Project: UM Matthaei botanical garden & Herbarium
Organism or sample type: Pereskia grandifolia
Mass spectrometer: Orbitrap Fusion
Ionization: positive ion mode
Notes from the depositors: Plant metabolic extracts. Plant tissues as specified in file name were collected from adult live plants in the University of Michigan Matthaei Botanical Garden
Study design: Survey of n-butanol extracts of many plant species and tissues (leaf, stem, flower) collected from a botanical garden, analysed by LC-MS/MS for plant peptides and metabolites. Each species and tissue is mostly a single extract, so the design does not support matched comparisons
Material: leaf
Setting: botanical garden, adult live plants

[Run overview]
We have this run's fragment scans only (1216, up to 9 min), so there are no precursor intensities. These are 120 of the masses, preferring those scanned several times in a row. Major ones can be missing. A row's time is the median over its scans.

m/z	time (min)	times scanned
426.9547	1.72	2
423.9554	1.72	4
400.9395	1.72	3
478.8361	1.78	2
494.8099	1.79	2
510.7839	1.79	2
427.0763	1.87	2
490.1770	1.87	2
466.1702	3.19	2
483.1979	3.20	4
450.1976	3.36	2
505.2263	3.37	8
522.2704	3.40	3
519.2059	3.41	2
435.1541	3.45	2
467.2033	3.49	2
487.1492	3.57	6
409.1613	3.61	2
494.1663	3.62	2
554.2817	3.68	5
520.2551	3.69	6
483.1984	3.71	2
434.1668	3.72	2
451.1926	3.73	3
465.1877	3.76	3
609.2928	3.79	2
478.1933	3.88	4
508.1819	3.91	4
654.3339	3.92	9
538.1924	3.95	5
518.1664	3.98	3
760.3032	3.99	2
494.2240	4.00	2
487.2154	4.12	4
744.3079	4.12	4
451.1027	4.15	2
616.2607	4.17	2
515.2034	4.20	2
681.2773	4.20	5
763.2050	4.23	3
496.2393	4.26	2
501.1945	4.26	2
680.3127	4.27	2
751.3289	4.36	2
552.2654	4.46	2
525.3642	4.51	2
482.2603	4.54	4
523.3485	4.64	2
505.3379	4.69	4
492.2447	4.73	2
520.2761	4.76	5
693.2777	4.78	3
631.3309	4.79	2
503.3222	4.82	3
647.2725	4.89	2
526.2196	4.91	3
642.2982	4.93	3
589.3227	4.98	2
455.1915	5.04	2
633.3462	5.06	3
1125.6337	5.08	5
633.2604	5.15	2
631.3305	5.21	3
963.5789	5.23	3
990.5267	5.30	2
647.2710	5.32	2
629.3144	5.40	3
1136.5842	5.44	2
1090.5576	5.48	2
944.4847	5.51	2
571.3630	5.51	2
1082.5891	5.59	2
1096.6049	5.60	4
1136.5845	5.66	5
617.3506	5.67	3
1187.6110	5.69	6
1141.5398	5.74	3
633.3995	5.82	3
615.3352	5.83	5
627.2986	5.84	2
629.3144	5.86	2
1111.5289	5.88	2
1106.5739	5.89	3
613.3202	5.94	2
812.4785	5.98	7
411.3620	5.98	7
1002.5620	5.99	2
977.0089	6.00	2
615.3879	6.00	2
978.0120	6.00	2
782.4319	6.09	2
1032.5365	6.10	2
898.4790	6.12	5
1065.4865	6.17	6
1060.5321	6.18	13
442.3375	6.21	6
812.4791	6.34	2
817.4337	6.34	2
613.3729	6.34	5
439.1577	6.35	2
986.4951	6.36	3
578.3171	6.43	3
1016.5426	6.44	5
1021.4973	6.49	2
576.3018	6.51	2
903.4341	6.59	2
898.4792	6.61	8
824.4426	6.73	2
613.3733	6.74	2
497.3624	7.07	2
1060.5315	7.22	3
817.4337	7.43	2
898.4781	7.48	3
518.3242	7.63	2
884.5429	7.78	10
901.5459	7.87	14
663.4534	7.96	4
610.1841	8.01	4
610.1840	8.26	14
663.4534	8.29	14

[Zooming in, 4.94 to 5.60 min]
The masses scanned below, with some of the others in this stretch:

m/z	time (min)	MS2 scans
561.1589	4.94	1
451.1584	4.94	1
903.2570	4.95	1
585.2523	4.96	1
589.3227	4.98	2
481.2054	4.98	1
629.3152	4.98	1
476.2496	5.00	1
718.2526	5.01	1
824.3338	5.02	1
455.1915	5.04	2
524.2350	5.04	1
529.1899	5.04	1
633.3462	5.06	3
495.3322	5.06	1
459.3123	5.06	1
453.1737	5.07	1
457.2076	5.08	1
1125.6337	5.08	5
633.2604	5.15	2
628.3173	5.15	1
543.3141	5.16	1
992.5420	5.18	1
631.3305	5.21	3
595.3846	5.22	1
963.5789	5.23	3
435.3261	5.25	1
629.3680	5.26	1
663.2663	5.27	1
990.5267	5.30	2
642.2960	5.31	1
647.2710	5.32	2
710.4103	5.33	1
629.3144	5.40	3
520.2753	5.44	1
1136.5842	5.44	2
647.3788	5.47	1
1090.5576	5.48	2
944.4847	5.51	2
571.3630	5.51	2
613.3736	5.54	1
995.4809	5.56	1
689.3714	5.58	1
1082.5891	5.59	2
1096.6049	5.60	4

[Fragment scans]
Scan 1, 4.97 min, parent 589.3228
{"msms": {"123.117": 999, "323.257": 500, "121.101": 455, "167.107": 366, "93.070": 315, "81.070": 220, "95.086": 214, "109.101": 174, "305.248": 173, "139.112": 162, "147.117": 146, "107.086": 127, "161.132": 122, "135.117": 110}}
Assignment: Best ion formula, uncertain: C29H49O12+. This scan alone may not settle the call.
Peak assignments:
  323.257 C20H35O3+
  305.248 C20H33O2+
  167.107 C10H15O2+
  161.132 C12H17+
  147.117 C11H15+
  139.112 C9H15O+
  135.117 C10H15+
  123.117 C9H15+
  121.101 C9H13+
  109.101 C8H13+
  107.086 C8H11+
  95.086 C7H11+
  93.070 C7H9+
  81.070 C6H9+

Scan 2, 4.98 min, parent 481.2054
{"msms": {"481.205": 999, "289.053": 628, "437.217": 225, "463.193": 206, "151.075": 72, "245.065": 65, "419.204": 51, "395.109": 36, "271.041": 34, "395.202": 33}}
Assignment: C22H34NaO10+; most likely C22H34O10 as [M+Na]+. No structure assigned.
Ranked candidates for C22H34O10 [M+Na]+:
  0.10 CC1=CC(O)CC(C)(C)C1C=CC(C)OC1OC(COC(=O)CC(=O)O)C(O)C(O)C1O (in silico)
  0.04 CC1=C(C=CC(C)O)C(C)(C)CC(OC2OC(COC(=O)CC(=O)O)C(O)C(O)C2O)C1 (in silico)
  0.86 other
Peak assignments:
  481.205 precursor
  463.193 C22H32NaO9+ loss of H2O
  419.204 C21H32NaO7+ loss of CH2O3
  289.053 C9H14NaO9+
  151.075 C9H11O2+

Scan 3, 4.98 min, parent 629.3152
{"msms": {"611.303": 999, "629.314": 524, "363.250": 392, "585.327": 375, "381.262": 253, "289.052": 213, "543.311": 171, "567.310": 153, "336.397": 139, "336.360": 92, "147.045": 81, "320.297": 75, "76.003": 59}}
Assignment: Best ion formula, uncertain: C29H50NaO13+.
Peak assignments:
  629.314 precursor
  611.303 C29H48NaO12+ loss of H2O
  381.262 C20H38NaO5+
  363.250 C20H36NaO4+
  289.052 C9H14NaO9+
  147.045 C9H7O2+

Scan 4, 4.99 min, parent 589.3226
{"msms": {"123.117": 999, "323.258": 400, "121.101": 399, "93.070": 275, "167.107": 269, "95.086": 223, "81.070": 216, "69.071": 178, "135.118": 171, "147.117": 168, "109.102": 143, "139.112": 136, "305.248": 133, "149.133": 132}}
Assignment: Best ion formula, uncertain: C29H49O12+. This scan alone may not settle the call.
Peak assignments:
  323.258 C20H35O3+
  305.248 C20H33O2+
  167.107 C10H15O2+
  149.133 C11H17+
  147.117 C11H15+
  139.112 C9H15O+
  135.118 C10H15+
  123.117 C9H15+
  121.101 C9H13+
  109.102 C8H13+
  95.086 C7H11+
  93.070 C7H9+
  81.070 C6H9+
  69.071 C5H9+

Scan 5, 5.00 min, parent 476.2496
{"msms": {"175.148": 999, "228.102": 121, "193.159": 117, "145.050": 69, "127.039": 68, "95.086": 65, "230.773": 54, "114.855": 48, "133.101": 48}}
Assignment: Comes out with scan 2, and together they fit one molecule, C22H34O10, as [M+Na]+ there and [M+NH4]+ here. The ion is then C22H38NO10+.
Ranked candidates for C22H34O10 [M+NH4]+:
  0.26 CC1=CC(=O)CC(C)(C)C1CCC(C)OC1OC(COC(=O)CC(=O)O)C(O)C(O)C1O
  0.74 other
Peak assignments:
  228.102 C14H14NO2+
  193.159 C13H21O+
  175.148 C13H19+
  145.050 C6H9O4+
  133.101 C10H13+
  127.039 C6H7O3+
  95.086 C7H11+

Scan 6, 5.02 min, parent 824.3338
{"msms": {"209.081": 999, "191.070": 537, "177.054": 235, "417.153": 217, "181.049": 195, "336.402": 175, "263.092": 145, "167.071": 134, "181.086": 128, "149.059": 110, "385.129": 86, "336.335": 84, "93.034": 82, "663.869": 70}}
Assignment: C39H54NO18+; most likely C39H50O18 as [M+NH4]+. No structure assigned. Likely class: Lignan glycosides.
Ranked candidates for C39H50O18 [M+NH4]+:
  0.09 COc1cc(C2OCC3C(c4cc(OC)c(OC(CO)C(O)c5cc(OC)c(OC6OC(CO)C(O)C(O)C6O)c(OC)c5)c(OC)c4)OCC23)cc(OC)c1O
  0.07 COc1cc(C(O)C(CO)Oc2c(OC)cc(C3OCC4C(c5cc(OC)c(OC6OC(CO)C(O)C(O)C6O)c(OC)c5)OCC34)cc2OC)cc(OC)c1O
  0.84 other
Peak assignments:
  385.129 C21H21O7+
  263.092 C14H15O5+
  209.081 C11H13O4+
  191.070 C11H11O3+
  181.086 C10H13O3+
  181.049 C9H9O4+
  177.054 C10H9O3+
  167.071 C9H11O3+
  149.059 C9H9O2+
  93.034 C6H5O+

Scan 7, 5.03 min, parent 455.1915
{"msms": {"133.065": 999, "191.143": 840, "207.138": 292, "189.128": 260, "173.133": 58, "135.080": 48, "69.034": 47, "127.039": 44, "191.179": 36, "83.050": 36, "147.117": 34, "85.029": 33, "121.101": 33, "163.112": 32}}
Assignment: Best ion formula, uncertain: C22H31O10+.
Peak assignments:
  207.138 C13H19O2+
  191.143 C13H19O+
  189.128 C13H17O+
  173.133 C13H17+
  135.080 C9H11O+
  133.065 C9H9O+
  127.039 C6H7O3+
  69.034 C4H5O+

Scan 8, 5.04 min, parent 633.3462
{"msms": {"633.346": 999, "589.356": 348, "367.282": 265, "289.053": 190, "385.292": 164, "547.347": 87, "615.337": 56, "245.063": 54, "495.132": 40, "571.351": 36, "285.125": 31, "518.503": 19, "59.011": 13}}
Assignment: Precursor loses CO2 to 589.356, C3H2O3 to 547.347.

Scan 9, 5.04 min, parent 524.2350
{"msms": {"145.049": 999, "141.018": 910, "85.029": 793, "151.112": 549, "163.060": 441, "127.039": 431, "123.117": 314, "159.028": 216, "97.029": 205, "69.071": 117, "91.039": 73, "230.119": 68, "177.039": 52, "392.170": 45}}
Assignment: C22H38NO13+; most likely C22H34O13 as [M+NH4]+. No structure assigned. This scan alone may not settle the call.
Peak assignments:
  392.170 C20H26NO7+
  177.039 C6H9O6+
  163.060 C6H11O5+
  159.028 C6H7O5+
  151.112 C10H15O+
  145.049 C6H9O4+
  141.018 C6H5O4+
  127.039 C6H7O3+
  123.117 C9H15+
  97.029 C5H5O2+
  91.039 C3H7O3+
  85.029 C4H5O2+
  69.071 C5H9+

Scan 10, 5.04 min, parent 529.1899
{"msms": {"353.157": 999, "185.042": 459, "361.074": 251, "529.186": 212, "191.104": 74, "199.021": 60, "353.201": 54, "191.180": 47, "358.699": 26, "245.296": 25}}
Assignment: Elutes with scan 9, and together they fit one molecule, C22H34O13, as [M+NH4]+ there and [M+Na]+ here. From this scan alone: Best ion formula, uncertain: C24H33O13+. This ion alone may not settle the call.

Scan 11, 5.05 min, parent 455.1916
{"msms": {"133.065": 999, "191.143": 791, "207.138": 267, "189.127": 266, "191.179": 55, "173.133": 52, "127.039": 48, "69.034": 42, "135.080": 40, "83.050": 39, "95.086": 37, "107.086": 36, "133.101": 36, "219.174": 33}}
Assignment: Best ion formula, uncertain: C22H31O10+.
Peak assignments:
  207.138 C13H19O2+
  191.179 C14H23+
  191.143 C13H19O+
  189.127 C13H17O+
  173.133 C13H17+
  135.080 C9H11O+
  133.065 C9H9O+
  127.039 C6H7O3+
  69.034 C4H5O+

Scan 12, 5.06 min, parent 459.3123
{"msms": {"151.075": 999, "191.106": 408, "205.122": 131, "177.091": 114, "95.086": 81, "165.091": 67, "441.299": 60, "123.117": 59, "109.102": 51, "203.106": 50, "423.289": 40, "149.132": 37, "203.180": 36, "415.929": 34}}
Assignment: Small ions: 165.091 C10H13O2+, 151.075 C9H11O2+, 123.117 C9H15+, 109.102 C8H13+.

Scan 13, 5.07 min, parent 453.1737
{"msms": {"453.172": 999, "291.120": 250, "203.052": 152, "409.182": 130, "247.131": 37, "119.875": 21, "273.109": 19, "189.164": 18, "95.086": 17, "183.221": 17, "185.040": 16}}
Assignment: C20H30NaO10+; most likely C20H30O10 as [M+Na]+. No structure assigned.
Peak assignments:
  453.172 precursor
  409.182 C19H30NaO8+ loss of CO2
  291.120 C14H20NaO5+
  273.109 C14H18NaO4+
  247.131 C13H20NaO3+
  203.052 C6H12NaO6+
  189.164 C14H21+
  95.086 C7H11+

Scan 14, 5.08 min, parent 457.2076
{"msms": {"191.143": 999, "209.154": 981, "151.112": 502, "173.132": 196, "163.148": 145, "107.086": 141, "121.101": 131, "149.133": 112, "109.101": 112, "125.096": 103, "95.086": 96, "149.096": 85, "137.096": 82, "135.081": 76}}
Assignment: The ion is C22H33O10+.
Peak assignments:
  209.154 C13H21O2+
  191.143 C13H19O+
  173.132 C13H17+
  163.148 C12H19+
  151.112 C10H15O+
  149.133 C11H17+
  149.096 C10H13O+
  137.096 C9H13O+
  135.081 C9H11O+
  125.096 C8H13O+
  121.101 C9H13+
  109.101 C8H13+
  107.086 C8H11+
  95.086 C7H11+

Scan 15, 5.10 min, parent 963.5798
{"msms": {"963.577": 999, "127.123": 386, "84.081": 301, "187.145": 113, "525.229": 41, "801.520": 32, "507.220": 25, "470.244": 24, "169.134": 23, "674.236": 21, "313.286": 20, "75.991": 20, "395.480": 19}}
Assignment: Small ions: 169.134 C9H17N2O+, 127.123 C7H15N2+, 84.081 C5H10N+. Possible markers: 84.081 (lysine or pipecolate immonium).

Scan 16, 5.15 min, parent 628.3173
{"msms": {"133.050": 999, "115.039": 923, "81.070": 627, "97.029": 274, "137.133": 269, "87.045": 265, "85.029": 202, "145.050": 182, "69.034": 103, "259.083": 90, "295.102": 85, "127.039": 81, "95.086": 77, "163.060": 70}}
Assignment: C27H50NO15+; most likely C27H46O15 as [M+NH4]+. No structure assigned.
Peak assignments:
  295.102 C11H19O9+
  163.060 C6H11O5+
  145.050 C6H9O4+
  137.133 C10H17+
  133.050 C5H9O4+
  127.039 C6H7O3+
  115.039 C5H7O3+
  97.029 C5H5O2+
  95.086 C7H11+
  87.045 C4H7O2+
  85.029 C4H5O2+
  81.070 C6H9+
  69.034 C4H5O+

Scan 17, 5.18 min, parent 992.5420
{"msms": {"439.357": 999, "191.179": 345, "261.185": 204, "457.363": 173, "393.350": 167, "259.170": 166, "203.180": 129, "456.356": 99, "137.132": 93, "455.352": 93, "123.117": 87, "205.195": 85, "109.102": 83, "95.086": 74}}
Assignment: C48H82NO20+; most likely C48H78O20 as [M+NH4]+. No structure assigned.
Peak assignments:
  455.352 C30H47O3+
  439.357 C30H47O2+
  261.185 C17H25O2+
  259.170 C17H23O2+
  205.195 C15H25+
  203.180 C15H23+
  191.179 C14H23+
  137.132 C10H17+
  123.117 C9H15+
  109.102 C8H13+
  95.086 C7H11+

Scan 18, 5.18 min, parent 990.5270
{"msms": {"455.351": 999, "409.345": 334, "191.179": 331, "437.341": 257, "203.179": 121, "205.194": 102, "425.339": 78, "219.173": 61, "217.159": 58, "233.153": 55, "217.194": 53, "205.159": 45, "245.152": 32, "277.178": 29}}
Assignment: [M+NH4]+ of C48H76O20; a weak lead is CC1(C)CCC2(C(=O)OC3OC(CO)C(O)C(O)C3O)CCC3(C)C(=CCC4C5(C)CCC(OC6OC(C(=O)O)C(O)C(O)C6OC6OC(CO)C(O)C(O)C6O)C(C)(CO)C5CCC43C)C2C1 or something close to it. Likely class: Prenol lipids.
Ranked candidates for C48H76O20 [M+NH4]+:
  0.10 CC1(C)CCC2(C(=O)OC3OC(CO)C(O)C(O)C3O)CCC3(C)C(=CCC4C5(C)CCC(OC6OC(C(=O)O)C(O)C(O)C6OC6OC(CO)C(O)C(O)C6O)C(C)(CO)C5CCC43C)C2C1
  0.03 CC1(C)CCC2(C(=O)OC3OC(CO)C(O)C(O)C3O)CCC3(C)C(=CCC4C5(C)CCC(OC6OC(C(=O)O)C(O)C(OC7OC(CO)C(O)C(O)C7O)C6O)C(C)(CO)C5CCC43C)C2C1
  0.87 other
Peak assignments:
  455.351 C30H47O3+
  437.341 C30H45O2+
  409.345 C29H45O+
  233.153 C15H21O2+
  219.173 C15H23O+
  217.194 C16H25+
  217.159 C15H21O+
  205.194 C15H25+
  205.159 C14H21O+
  203.179 C15H23+
  191.179 C14H23+

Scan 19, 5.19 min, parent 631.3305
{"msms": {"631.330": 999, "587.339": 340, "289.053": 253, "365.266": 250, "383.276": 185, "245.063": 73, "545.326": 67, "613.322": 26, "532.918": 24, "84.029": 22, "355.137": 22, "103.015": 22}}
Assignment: C29H52NaO13+; most likely C29H52O13 as [M+Na]+. No structure assigned.
Peak assignments:
  631.330 precursor
  587.339 C28H52NaO11+ loss of CO2
  383.276 C20H40NaO5+
  365.266 C20H38NaO4+
  355.137 C15H24NaO8+
  289.053 C9H14NaO9+
  245.063 C8H14NaO7+
  103.015 C5H4NaO+

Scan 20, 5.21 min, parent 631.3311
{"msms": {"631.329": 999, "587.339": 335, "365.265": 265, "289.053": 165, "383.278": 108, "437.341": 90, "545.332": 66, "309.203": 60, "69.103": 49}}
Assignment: C29H52NaO13+; most likely C29H52O13 as [M+Na]+. No structure assigned.
Peak assignments:
  631.329 precursor
  587.339 C28H52NaO11+ loss of CO2
  545.332 C28H49O10+ loss of CH3NaO3
  365.265 C20H38NaO4+
  309.203 C16H30NaO4+
  289.053 C9H14NaO9+

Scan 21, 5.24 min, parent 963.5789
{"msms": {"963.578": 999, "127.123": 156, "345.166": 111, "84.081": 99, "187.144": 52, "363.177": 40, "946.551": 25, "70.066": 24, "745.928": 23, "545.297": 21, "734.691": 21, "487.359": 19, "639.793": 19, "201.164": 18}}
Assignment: Precursor loses NH3 to 946.551. Small ions: 127.123 C7H15N2+.

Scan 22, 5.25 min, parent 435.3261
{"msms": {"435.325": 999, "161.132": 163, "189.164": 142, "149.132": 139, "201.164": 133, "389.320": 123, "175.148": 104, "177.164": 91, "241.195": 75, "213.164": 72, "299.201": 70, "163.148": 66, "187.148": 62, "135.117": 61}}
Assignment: The ion is C30H43O2+.
Peak assignments:
  435.325 precursor
  389.320 C29H41+ loss of CH2O2
  299.201 C20H27O2+
  241.195 C18H25+
  213.164 C16H21+
  201.164 C15H21+
  189.164 C14H21+
  187.148 C14H19+
  177.164 C13H21+
  175.148 C13H19+
  163.148 C12H19+
  161.132 C12H17+
  149.132 C11H17+
  135.117 C10H15+

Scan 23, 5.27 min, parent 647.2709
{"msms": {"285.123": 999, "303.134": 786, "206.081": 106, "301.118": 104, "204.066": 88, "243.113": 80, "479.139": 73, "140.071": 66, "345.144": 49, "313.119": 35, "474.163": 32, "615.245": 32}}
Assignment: The ion is C33H43O13+. This scan alone may not settle the call. Much of the strong signal is not assigned to this ion.

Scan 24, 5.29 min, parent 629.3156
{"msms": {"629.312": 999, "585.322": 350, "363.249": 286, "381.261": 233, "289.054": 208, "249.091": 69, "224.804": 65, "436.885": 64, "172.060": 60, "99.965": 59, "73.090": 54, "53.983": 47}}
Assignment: Best ion formula, uncertain: C29H50NaO13+.

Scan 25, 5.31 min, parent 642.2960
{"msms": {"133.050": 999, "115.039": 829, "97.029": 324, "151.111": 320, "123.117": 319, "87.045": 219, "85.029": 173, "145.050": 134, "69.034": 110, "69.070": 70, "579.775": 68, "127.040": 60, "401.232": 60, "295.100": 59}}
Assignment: C27H48NO16+; most likely C27H44O16 as [M+NH4]+. No structure assigned.
Peak assignments:
  401.232 C24H33O5+
  151.111 C10H15O+
  145.050 C6H9O4+
  133.050 C5H9O4+
  127.040 C6H7O3+
  123.117 C9H15+
  115.039 C5H7O3+
  97.029 C5H5O2+
  87.045 C4H7O2+
  85.029 C4H5O2+
  69.070 C5H9+
  69.034 C4H5O+

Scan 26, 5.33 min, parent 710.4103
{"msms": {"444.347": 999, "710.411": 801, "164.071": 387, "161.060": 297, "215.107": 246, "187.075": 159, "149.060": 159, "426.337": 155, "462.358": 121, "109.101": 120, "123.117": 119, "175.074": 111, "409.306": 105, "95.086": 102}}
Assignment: Small ions: 123.117 C9H15+, 109.101 C8H13+, 95.086 C7H11+.

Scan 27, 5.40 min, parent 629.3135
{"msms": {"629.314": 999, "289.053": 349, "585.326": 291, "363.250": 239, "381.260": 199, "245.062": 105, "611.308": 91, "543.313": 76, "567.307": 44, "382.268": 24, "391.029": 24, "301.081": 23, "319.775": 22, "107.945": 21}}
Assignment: C29H50NaO13+; most likely C29H50O13 as [M+Na]+. No structure assigned.
Peak assignments:
  629.314 precursor
  585.326 C28H50NaO11+ loss of CO2
  543.313 C26H48NaO10+ loss of C3H2O3
  381.260 C20H38NaO5+
  363.250 C20H36NaO4+
  289.053 C9H14NaO9+
  245.062 C8H14NaO7+

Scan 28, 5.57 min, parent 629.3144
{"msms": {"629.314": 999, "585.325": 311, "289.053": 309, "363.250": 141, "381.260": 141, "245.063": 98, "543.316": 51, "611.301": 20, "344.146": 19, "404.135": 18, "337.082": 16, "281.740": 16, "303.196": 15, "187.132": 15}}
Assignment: C29H50NaO13+; most likely C29H50O13 as [M+Na]+. No structure assigned.
Peak assignments:
  629.314 precursor
  585.325 C28H50NaO11+ loss of CO2
  543.316 C28H47O10+ loss of CH3NaO3
  381.260 C20H38NaO5+
  363.250 C20H36NaO4+
  303.196 C19H27O3+
  289.053 C9H14NaO9+
  245.063 C8H14NaO7+

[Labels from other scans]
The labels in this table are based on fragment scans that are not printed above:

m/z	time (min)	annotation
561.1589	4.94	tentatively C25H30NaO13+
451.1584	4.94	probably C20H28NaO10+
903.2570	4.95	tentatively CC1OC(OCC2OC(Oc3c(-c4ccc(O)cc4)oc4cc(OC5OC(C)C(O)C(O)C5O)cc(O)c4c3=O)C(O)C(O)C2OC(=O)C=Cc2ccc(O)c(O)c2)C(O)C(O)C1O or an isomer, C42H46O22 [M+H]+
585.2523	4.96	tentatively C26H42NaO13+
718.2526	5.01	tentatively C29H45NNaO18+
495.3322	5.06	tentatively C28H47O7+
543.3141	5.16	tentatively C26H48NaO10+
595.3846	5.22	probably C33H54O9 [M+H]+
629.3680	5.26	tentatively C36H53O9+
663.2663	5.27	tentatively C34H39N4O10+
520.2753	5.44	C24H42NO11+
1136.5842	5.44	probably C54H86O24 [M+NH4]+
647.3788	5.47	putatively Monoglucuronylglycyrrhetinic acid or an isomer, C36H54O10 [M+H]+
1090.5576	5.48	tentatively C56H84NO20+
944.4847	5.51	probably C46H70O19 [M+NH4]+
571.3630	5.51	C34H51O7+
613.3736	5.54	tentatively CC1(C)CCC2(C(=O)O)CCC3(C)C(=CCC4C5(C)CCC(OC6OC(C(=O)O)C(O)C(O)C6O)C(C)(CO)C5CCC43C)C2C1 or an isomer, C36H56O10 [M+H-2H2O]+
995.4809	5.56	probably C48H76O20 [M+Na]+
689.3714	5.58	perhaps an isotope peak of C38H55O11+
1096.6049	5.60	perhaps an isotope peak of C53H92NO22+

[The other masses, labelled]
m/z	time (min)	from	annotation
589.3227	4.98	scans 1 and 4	tentatively C29H49O12+
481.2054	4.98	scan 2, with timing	probably [M+Na]+ of the molecule that gives 476.2496 (C22H34O10)
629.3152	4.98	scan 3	tentatively C29H50NaO13+
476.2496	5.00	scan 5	probably C22H34O10 [M+NH4]+
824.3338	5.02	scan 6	probably C39H50O18 [M+NH4]+
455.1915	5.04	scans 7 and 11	tentatively C22H31O10+
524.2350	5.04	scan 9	probably C22H34O13 [M+NH4]+
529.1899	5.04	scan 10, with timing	tentatively C24H33O13+, though it may just be [M+Na]+ of the molecule that gives 524.2350 (C22H34O13)
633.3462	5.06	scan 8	not assigned
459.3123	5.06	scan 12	not assigned
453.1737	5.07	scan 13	probably C20H30O10 [M+Na]+
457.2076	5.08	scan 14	C22H33O10+
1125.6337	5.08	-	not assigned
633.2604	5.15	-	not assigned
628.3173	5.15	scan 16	probably C27H46O15 [M+NH4]+
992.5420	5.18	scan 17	probably C48H78O20 [M+NH4]+
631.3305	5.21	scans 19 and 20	probably C29H52O13 [M+Na]+
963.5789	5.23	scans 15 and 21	not assigned
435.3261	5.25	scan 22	C30H43O2+
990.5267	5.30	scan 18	tentatively CC1(C)CCC2(C(=O)OC3OC(CO)C(O)C(O)C3O)CCC3(C)C(=CCC4C5(C)CCC(OC6OC(C(=O)O)C(O)C(O)C6OC6OC(CO)C(O)C(O)C6O)C(C)(CO)C5CCC43C)C2C1 or an isomer, C48H76O20 [M+NH4]+
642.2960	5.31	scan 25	probably C27H44O16 [M+NH4]+
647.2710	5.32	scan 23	probably C33H43O13+ (the spectrum may be mixed)
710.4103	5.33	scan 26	not assigned
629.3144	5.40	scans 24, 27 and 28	probably C29H50O13 [M+Na]+
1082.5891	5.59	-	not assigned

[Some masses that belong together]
- At 5.00 min, 2 masses probably come from one molecule, C22H34O10: 476.2496 [M+NH4]+ and 481.2054 [M+Na]+.